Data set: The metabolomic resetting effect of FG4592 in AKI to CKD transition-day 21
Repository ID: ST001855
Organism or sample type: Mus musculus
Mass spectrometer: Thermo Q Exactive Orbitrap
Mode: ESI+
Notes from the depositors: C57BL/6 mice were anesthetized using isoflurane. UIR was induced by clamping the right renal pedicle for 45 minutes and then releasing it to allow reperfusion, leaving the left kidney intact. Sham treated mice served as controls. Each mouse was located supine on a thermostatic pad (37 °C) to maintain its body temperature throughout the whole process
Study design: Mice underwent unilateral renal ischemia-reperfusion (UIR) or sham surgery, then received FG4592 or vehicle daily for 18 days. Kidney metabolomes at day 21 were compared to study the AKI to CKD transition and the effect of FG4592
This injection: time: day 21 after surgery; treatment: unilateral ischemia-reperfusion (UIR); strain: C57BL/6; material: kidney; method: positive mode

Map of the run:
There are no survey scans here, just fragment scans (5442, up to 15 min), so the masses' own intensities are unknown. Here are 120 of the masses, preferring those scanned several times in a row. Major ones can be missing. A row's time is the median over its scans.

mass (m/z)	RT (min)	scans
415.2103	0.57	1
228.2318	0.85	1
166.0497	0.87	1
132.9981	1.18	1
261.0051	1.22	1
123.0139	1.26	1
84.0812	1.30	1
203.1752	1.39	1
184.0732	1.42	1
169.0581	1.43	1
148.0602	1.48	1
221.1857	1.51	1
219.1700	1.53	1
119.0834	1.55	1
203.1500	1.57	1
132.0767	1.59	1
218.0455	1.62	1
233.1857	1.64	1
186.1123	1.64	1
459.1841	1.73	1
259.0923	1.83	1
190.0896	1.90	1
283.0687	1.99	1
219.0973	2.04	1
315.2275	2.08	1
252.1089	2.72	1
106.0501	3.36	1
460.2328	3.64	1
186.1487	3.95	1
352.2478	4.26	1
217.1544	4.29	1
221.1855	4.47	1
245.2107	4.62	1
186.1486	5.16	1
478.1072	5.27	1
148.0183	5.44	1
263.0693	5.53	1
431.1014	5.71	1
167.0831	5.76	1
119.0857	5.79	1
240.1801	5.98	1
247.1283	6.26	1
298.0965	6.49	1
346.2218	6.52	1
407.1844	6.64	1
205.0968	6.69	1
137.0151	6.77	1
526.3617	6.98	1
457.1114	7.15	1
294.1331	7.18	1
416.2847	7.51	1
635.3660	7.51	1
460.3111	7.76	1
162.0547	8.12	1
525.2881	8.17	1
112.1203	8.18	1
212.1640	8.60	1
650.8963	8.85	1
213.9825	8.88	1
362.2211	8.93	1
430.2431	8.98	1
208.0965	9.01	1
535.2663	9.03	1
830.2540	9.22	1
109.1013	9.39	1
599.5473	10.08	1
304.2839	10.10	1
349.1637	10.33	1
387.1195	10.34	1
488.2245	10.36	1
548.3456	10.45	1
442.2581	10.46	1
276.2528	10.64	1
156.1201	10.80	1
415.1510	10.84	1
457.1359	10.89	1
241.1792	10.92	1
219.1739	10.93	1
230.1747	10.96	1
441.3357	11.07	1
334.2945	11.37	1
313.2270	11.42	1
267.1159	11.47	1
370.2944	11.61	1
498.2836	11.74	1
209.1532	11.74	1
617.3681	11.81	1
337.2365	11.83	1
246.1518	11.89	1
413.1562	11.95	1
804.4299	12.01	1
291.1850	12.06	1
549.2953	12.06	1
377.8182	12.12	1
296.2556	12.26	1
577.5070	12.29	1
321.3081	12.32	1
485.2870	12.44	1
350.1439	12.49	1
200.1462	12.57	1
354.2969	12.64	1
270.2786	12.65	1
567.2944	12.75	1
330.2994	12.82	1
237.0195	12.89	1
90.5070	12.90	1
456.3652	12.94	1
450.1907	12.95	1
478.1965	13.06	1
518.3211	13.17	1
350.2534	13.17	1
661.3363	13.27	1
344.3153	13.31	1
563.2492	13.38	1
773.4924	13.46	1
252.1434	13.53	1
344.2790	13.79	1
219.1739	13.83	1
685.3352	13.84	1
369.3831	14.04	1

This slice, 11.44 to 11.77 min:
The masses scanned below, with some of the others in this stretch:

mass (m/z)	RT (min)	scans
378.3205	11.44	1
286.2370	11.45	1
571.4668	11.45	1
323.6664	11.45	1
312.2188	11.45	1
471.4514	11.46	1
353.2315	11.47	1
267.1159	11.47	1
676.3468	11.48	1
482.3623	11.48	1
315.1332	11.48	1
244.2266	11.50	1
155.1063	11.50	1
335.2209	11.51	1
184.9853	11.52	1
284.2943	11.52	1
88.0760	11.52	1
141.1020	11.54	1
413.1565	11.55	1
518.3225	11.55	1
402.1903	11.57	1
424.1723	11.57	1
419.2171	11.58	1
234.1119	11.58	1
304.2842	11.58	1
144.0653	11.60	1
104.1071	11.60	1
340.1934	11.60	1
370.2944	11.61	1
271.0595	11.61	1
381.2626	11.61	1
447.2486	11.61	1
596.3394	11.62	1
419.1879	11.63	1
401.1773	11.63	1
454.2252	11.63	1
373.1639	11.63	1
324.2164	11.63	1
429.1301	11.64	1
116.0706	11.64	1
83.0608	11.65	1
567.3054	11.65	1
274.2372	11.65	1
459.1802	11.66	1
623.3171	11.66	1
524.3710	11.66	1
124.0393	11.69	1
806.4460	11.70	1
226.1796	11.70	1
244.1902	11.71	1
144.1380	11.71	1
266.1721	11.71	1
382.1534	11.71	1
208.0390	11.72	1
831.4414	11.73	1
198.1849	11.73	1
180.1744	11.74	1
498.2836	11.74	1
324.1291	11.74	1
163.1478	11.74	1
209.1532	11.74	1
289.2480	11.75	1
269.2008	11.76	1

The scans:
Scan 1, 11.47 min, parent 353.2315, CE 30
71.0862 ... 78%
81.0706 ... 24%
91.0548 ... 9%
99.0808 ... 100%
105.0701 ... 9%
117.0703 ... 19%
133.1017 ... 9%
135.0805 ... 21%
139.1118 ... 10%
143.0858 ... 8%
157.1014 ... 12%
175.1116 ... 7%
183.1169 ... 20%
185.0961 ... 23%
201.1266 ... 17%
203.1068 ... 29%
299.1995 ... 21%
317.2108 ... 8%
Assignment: C20H33O5+; most likely C20H32O5 as [M+H]+. No structure assigned. Confidence 0.81.
Annotated peaks: 71.0862 C5H11+ | 81.0706 C6H9+ | 91.0548 C7H7+ | 99.0808 C6H11O+ | 105.0701 C8H9+ | 117.0703 C9H9+ | 133.1017 C10H13+ | 135.0805 C9H11O+ | 139.1118 C9H15O+ | 143.0858 C11H11+ | 157.1014 C12H13+ | 175.1116 C12H15O+ | 183.1169 C14H15+ | 185.0961 C13H13O+ | 317.2108 C20H29O3+ (loss of 2 H2O)

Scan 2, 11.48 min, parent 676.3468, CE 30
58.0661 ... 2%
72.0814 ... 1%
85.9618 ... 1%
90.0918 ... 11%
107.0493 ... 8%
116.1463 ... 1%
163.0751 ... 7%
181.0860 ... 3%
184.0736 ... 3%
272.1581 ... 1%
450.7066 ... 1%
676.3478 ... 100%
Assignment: By mass alone: 107.0493 C7H7O+, 90.0918 C4H12NO+, 72.0814 C4H10N+.

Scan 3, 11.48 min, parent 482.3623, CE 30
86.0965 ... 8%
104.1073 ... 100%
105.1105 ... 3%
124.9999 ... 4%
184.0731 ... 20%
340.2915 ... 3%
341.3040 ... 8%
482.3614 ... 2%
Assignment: Likely the lipid LPC O-16:0 (C24H52NO6P, [M+H]+). Confidence 0.84.
Annotated peaks: 86.0965 C5H12N+ | 104.1073 C5H14NO+ | 184.0731 C5H15NO4P+ | 482.3614 C24H53NO6P+ (precursor)

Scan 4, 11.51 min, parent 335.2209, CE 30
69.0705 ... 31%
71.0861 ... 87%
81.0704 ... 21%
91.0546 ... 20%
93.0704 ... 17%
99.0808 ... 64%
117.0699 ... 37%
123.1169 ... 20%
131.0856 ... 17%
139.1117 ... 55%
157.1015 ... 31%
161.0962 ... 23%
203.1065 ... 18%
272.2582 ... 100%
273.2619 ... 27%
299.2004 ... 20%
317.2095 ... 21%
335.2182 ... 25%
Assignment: Composition C20H31O4+; not identified further. Confidence 0.97.
Annotated peaks: 69.0705 C5H9+ | 71.0861 C5H11+ | 81.0704 C6H9+ | 91.0546 C7H7+ | 93.0704 C7H9+ | 99.0808 C6H11O+ | 117.0699 C9H9+ | 123.1169 C9H15+ | 131.0856 C10H11+ | 139.1117 C9H15O+ | 157.1015 C12H13+ | 161.0962 C11H13O+ | 203.1065 C13H15O2+ | 299.2004 C20H27O2+ (loss of 2 H2O)

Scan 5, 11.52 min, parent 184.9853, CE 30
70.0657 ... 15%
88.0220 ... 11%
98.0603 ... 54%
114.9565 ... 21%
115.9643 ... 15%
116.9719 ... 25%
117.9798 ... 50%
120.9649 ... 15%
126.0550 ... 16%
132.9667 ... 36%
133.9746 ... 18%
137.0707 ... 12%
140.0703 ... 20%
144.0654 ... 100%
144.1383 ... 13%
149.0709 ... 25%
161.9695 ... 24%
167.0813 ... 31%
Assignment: Reads as inorganic or metal-containing ion. This scan alone may not settle the call. Confidence 0.78. The spectrum may be mixed.

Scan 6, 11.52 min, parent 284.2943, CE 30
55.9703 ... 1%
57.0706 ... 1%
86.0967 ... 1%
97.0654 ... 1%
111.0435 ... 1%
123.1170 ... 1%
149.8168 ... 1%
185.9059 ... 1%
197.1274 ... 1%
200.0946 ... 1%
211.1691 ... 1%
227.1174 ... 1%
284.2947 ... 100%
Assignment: Ion formula probably C18H38NO+.

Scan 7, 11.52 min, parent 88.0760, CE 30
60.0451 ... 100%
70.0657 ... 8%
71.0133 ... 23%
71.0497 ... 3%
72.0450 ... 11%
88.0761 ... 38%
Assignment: C4H10NO+; most likely C4H9NO as [M+H]+. No structure assigned. Confidence 0.77.
Chance of each structure for C4H9NO [M+H]+: N-ethylacetamide, CCNC(C)=O, p=0.37 | Butyramide, CCCC(N)=O, p=0.08 | not listed, p=0.55
Annotated peaks: 60.0451 C2H6NO+ (loss of C2H4) | 70.0657 C4H8N+ (loss of H2O) | 72.0450 C3H6NO+ (loss of CH4) | 88.0761 C4H10NO+ (precursor)

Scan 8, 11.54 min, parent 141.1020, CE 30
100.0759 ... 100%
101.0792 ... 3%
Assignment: Composition C7H13N2O+; not identified further. Confidence 1.00.
Annotated peaks: 100.0759 C5H10NO+ (loss of C2H3N)

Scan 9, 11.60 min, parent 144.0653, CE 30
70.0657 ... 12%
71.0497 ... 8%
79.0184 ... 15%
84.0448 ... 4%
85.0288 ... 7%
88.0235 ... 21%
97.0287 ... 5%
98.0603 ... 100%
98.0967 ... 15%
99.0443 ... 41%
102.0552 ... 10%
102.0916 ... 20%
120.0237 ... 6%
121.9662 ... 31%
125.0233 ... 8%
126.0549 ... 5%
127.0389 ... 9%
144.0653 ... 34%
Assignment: Composition C6H10NO3+; not identified further. Confidence 0.98.
Annotated peaks: 70.0657 C4H8N+ (loss of C2H2O3) | 71.0497 C4H7O+ (loss of C2H3NO2) | 79.0184 C5H3O+ | 84.0448 C4H6NO+ (loss of C2H4O2) | 85.0288 C4H5O2+ (loss of C2H5NO) | 97.0287 C5H5O2+ (loss of CH5NO) | 98.0603 C5H8NO+ (loss of CH2O2) | 99.0443 C5H7O2+ (loss of CH3NO) | 102.0552 C4H8NO2+ (loss of C2H2O) | 126.0549 C6H8NO2+ (loss of H2O) | 127.0389 C6H7O3+ (loss of NH3) | 144.0653 C6H10NO3+ (precursor)

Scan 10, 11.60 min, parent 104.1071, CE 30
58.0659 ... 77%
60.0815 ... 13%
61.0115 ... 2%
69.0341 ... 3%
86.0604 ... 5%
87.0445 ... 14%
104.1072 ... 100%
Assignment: Choline, C[N+](C)(C)CCO; C5H14NO, [M]+. No standard was run. This scan alone may not settle the call. Confidence 0.91.
Chance of each structure for C5H14NO [M]+: Choline, C[N+](C)(C)CCO, p=0.91 | not listed, p=0.09
Annotated peaks: 58.0659 C3H8N+ dimethyliminium | 60.0815 C3H10N+ protonated trimethylamine | 104.1072 C5H14NO+ (precursor)

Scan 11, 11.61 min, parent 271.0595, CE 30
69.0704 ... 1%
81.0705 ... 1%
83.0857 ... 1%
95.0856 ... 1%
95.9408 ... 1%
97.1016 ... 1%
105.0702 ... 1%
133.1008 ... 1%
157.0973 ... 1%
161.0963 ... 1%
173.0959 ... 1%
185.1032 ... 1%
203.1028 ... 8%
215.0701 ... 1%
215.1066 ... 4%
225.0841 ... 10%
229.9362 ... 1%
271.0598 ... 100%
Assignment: By mass alone: 105.0702 C8H9+, 83.0857 C6H11+, 81.0705 C6H9+, 69.0704 C5H9+.

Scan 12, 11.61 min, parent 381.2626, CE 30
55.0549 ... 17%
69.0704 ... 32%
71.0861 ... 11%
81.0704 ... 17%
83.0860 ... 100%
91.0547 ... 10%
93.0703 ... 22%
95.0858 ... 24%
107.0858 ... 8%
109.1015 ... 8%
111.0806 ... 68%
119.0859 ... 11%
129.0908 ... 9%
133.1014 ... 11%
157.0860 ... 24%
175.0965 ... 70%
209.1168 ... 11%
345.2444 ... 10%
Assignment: Composition C22H37O5+; not identified further. Confidence 0.99.
Annotated peaks: 55.0549 C4H7+ | 69.0704 C5H9+ | 71.0861 C5H11+ | 81.0704 C6H9+ | 83.0860 C6H11+ | 91.0547 C7H7+ | 93.0703 C7H9+ | 95.0858 C7H11+ | 107.0858 C8H11+ | 109.1015 C8H13+ | 111.0806 C7H11O+ | 119.0859 C9H11+ | 129.0908 C7H13O2+ | 133.1014 C10H13+ | 157.0860 C8H13O3+ | 175.0965 C8H15O4+ | 209.1168 C12H17O3+

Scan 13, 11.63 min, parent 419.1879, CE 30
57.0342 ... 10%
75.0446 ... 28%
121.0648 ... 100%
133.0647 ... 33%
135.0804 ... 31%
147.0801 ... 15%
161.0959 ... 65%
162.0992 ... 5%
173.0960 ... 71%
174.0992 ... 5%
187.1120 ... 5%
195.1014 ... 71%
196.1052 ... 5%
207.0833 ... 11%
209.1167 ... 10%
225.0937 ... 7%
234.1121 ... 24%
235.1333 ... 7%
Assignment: By mass alone: 135.0804 C9H11O+, 133.0647 C9H9O+, 121.0648 C8H9O+, 75.0446 C3H7O2+.

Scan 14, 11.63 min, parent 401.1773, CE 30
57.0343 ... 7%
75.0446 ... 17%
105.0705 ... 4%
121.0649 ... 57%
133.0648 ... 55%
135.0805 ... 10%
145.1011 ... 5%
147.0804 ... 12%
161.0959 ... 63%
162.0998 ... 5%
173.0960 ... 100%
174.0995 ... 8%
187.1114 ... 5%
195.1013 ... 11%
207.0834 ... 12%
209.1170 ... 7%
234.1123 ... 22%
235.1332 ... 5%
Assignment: By mass alone: 147.0804 C10H11O+, 135.0805 C9H11O+, 121.0649 C8H9O+, 75.0446 C3H7O2+.

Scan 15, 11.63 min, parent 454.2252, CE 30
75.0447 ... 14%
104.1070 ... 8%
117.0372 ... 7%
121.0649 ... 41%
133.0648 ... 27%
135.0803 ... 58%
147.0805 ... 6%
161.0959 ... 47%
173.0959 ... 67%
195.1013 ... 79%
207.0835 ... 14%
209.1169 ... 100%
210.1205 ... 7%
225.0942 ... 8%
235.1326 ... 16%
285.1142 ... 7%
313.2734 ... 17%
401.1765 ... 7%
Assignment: By mass alone: 161.0959 C11H13O+, 135.0803 C9H11O+, 121.0649 C8H9O+, 104.1070 C5H14NO+, 75.0447 C3H7O2+.

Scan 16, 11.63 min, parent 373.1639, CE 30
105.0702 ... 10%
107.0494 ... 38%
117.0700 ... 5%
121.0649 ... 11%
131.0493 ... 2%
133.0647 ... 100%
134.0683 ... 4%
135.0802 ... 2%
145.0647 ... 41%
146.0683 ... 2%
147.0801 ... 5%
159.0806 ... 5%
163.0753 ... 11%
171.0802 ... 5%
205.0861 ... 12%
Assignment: Composition C21H25O6+; not identified further. Confidence 0.98.
Annotated peaks: 105.0702 C8H9+ | 107.0494 C7H7O+ | 117.0700 C9H9+ | 121.0649 C8H9O+ | 133.0647 C9H9O+ | 145.0647 C10H9O+ | 147.0801 C10H11O+ | 159.0806 C11H11O+ | 163.0753 C10H11O2+ | 171.0802 C12H11O+ | 205.0861 C12H13O3+

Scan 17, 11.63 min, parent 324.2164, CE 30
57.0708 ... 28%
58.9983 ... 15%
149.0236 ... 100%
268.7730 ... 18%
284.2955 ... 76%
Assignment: Composition C18H30NO4+; not identified further. Confidence 0.92. Likely class: Benzene and substituted derivatives.
Chance of each structure for C18H26O4 [M+NH4]+: Monoisodecyl phthalate, CC(C)CCCCCCCOC(=O)c1ccccc1C(=O)O, p=0.06 | Ethyl decyl phthalate, CCCCCCCCOC(=O)c1ccccc1C(=O)OCC, p=0.04 | 2-{[(6-ethyloctyl)oxy]carbonyl}benzoic acid, CCC(CC)CCCCCOC(=O)c1ccccc1C(=O)O, p=0.03 | 4-decoxycarbonylbenzoic acid, CCCCCCCCCCOC(=O)c1ccc(C(=O)O)cc1 (in silico), p=0.03 | not listed, p=0.84
Annotated peaks: 57.0708 C4H9+ | 149.0236 C8H5O3+

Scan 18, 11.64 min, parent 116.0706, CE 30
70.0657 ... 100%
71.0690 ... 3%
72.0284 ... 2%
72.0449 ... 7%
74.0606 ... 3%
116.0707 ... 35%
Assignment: C5H10NO2+; most likely C5H9NO2 as [M+H]+. No structure assigned. Confidence 0.87.
Chance of each structure for C5H9NO2 [M+H]+: Proline, O=C(O)C1CCCN1, p=0.45 | not listed, p=0.55
Annotated peaks: 70.0657 C4H8N+ (loss of CH2O2) | 72.0449 C3H6NO+ (loss of C2H4O) | 116.0707 C5H10NO2+ (precursor)

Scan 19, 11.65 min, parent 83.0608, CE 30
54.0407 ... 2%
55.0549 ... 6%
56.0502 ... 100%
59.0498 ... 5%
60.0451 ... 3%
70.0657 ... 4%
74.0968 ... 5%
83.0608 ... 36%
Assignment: Precursor loses HCN to 56.0502.

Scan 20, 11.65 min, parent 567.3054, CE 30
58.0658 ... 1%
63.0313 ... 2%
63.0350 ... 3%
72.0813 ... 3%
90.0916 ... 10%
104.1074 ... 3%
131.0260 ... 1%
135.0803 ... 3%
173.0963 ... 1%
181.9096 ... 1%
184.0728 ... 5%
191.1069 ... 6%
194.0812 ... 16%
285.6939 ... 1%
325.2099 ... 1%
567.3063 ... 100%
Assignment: By mass alone: 135.0803 C9H11O+, 104.1074 C5H14NO+, 90.0916 C4H12NO+, 72.0813 C4H10N+, 58.0658 C3H8N+. Often a marker: 104.1074 (choline); isomers are possible.

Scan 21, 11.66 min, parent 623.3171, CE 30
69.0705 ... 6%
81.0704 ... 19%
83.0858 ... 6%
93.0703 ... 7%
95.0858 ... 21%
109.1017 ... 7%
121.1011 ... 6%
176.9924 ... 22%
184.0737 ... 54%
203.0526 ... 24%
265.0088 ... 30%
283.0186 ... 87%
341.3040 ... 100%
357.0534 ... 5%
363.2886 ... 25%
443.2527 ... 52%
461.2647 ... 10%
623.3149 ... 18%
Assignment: By mass alone: 121.1011 C9H13+, 109.1017 C8H13+, 95.0858 C7H11+, 93.0703 C7H9+, 83.0858 C6H11+, 81.0704 C6H9+, 69.0705 C5H9+.

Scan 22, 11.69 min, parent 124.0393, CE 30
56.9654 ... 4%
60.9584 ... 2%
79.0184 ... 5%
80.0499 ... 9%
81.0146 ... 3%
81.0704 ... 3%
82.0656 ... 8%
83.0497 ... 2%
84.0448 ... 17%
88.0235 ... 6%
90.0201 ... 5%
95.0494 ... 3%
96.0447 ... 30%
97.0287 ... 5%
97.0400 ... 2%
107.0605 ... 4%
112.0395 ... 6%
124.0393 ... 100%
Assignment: Composition C6H6NO2+; not identified further. Confidence 1.00.
Annotated peaks: 79.0184 C5H3O+ (loss of CH3NO) | 80.0499 C5H6N+ (loss of CO2) | 96.0447 C5H6NO+ (loss of CO) | 97.0287 C5H5O2+ (loss of HCN) | 124.0393 C6H6NO2+ (precursor)

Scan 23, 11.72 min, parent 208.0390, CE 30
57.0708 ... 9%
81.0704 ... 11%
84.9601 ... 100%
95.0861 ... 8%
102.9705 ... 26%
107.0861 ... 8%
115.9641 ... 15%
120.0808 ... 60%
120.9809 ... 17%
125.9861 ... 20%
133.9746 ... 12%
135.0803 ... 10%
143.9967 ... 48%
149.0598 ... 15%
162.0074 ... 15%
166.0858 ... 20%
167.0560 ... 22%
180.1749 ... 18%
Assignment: Probably not a sample metabolite as such: calcium adduct ion, CaC7H10N3O2+. Confidence 0.80.

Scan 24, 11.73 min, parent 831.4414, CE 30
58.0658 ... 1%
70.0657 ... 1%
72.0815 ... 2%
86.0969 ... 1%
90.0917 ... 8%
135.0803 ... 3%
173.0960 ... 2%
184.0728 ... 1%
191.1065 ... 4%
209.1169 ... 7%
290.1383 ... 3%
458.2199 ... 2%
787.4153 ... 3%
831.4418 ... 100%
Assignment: By mass alone: 173.0960 C12H13O+, 135.0803 C9H11O+, 90.0917 C4H12NO+, 86.0969 C5H12N+, 72.0815 C4H10N+, 70.0657 C4H8N+.

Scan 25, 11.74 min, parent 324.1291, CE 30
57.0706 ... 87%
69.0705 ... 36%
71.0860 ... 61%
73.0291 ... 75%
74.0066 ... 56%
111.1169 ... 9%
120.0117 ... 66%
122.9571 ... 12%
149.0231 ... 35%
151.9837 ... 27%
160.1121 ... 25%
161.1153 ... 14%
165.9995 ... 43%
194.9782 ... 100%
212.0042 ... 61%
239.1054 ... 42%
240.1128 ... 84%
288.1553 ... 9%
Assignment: By mass alone: 111.1169 C8H15+, 73.0291 C3H5O2+, 71.0860 C5H11+, 69.0705 C5H9+.

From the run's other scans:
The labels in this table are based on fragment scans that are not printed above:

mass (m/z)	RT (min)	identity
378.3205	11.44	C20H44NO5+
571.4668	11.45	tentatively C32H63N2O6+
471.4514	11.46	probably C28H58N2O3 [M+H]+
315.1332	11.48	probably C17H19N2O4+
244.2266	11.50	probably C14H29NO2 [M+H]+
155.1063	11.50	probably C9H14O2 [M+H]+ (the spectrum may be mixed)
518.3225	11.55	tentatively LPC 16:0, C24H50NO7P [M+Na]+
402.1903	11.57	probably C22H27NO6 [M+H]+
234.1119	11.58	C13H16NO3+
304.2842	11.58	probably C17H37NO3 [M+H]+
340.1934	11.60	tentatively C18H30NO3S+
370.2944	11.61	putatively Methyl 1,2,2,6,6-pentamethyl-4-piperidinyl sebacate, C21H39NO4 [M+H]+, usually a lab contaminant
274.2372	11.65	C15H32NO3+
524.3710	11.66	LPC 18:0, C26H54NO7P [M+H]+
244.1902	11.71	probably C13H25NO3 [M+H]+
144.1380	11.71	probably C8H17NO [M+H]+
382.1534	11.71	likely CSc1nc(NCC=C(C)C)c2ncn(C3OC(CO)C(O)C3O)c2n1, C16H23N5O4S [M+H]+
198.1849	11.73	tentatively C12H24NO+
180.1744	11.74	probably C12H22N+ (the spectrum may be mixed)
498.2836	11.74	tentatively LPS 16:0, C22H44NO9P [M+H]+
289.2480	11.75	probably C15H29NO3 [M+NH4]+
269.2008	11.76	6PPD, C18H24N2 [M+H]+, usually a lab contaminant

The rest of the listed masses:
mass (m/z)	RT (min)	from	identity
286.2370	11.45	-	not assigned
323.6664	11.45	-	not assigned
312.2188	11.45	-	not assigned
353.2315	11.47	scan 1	probably C20H32O5 [M+H]+
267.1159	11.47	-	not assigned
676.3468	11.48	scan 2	not assigned
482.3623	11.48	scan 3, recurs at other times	likely LPC O-16:0, C24H52NO6P [M+H]+ (perhaps background, or a peak's tail)
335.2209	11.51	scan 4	C20H31O4+
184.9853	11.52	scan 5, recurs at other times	probably an inorganic or metal-containing ion (perhaps background, or a peak's tail)
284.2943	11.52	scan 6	tentatively C18H38NO+
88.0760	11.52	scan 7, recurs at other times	probably C4H9NO [M+H]+ (perhaps background, or a peak's tail)
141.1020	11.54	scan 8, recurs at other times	C7H13N2O+ (perhaps background, or a peak's tail)
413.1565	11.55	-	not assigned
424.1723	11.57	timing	probably [M+Na]+ of the molecule that gives 402.1903 (C22H27NO6)
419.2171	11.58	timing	probably [M+NH4]+ of the molecule that gives 402.1903 (C22H27NO6)
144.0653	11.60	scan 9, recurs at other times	C6H10NO3+ (perhaps background, or a peak's tail)
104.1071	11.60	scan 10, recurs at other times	likely Choline, C5H14NO [M]+ (perhaps background, or a peak's tail)
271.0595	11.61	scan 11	not assigned
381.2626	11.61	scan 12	C22H37O5+
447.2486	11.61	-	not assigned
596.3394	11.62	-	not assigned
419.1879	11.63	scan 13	not assigned
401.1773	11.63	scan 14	not assigned
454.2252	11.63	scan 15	not assigned
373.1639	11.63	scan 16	C21H25O6+
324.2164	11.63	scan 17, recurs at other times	C18H30NO4+ (perhaps background, or a peak's tail)
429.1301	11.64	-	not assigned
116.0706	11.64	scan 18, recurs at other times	probably C5H9NO2 [M+H]+ (perhaps background, or a peak's tail)
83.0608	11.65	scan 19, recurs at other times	not assigned (perhaps background, or a peak's tail)
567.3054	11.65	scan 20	not assigned
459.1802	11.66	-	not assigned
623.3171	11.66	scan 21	not assigned
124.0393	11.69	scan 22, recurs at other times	C6H6NO2+ (perhaps background, or a peak's tail)
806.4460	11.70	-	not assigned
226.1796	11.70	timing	probably [M+H-H2O]+ of the molecule that gives 244.1902 (C13H25NO3)
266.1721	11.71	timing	probably [M+Na]+ of the molecule that gives 244.1902 (C13H25NO3)
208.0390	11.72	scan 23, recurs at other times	probably a calcium adduct ion (perhaps background, or a peak's tail)
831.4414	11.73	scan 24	not assigned
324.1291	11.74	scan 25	not assigned
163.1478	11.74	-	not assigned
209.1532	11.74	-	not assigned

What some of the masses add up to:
- At 11.57 min, 3 masses probably come from one molecule, C22H27NO6: 402.1903 [M+H]+, 424.1723 [M+Na]+ and 419.2171 [M+NH4]+.
- At 11.71 min, 3 masses probably come from one molecule, C13H25NO3: 244.1902 [M+H]+, 266.1721 [M+Na]+ and 226.1796 [M+H-H2O]+.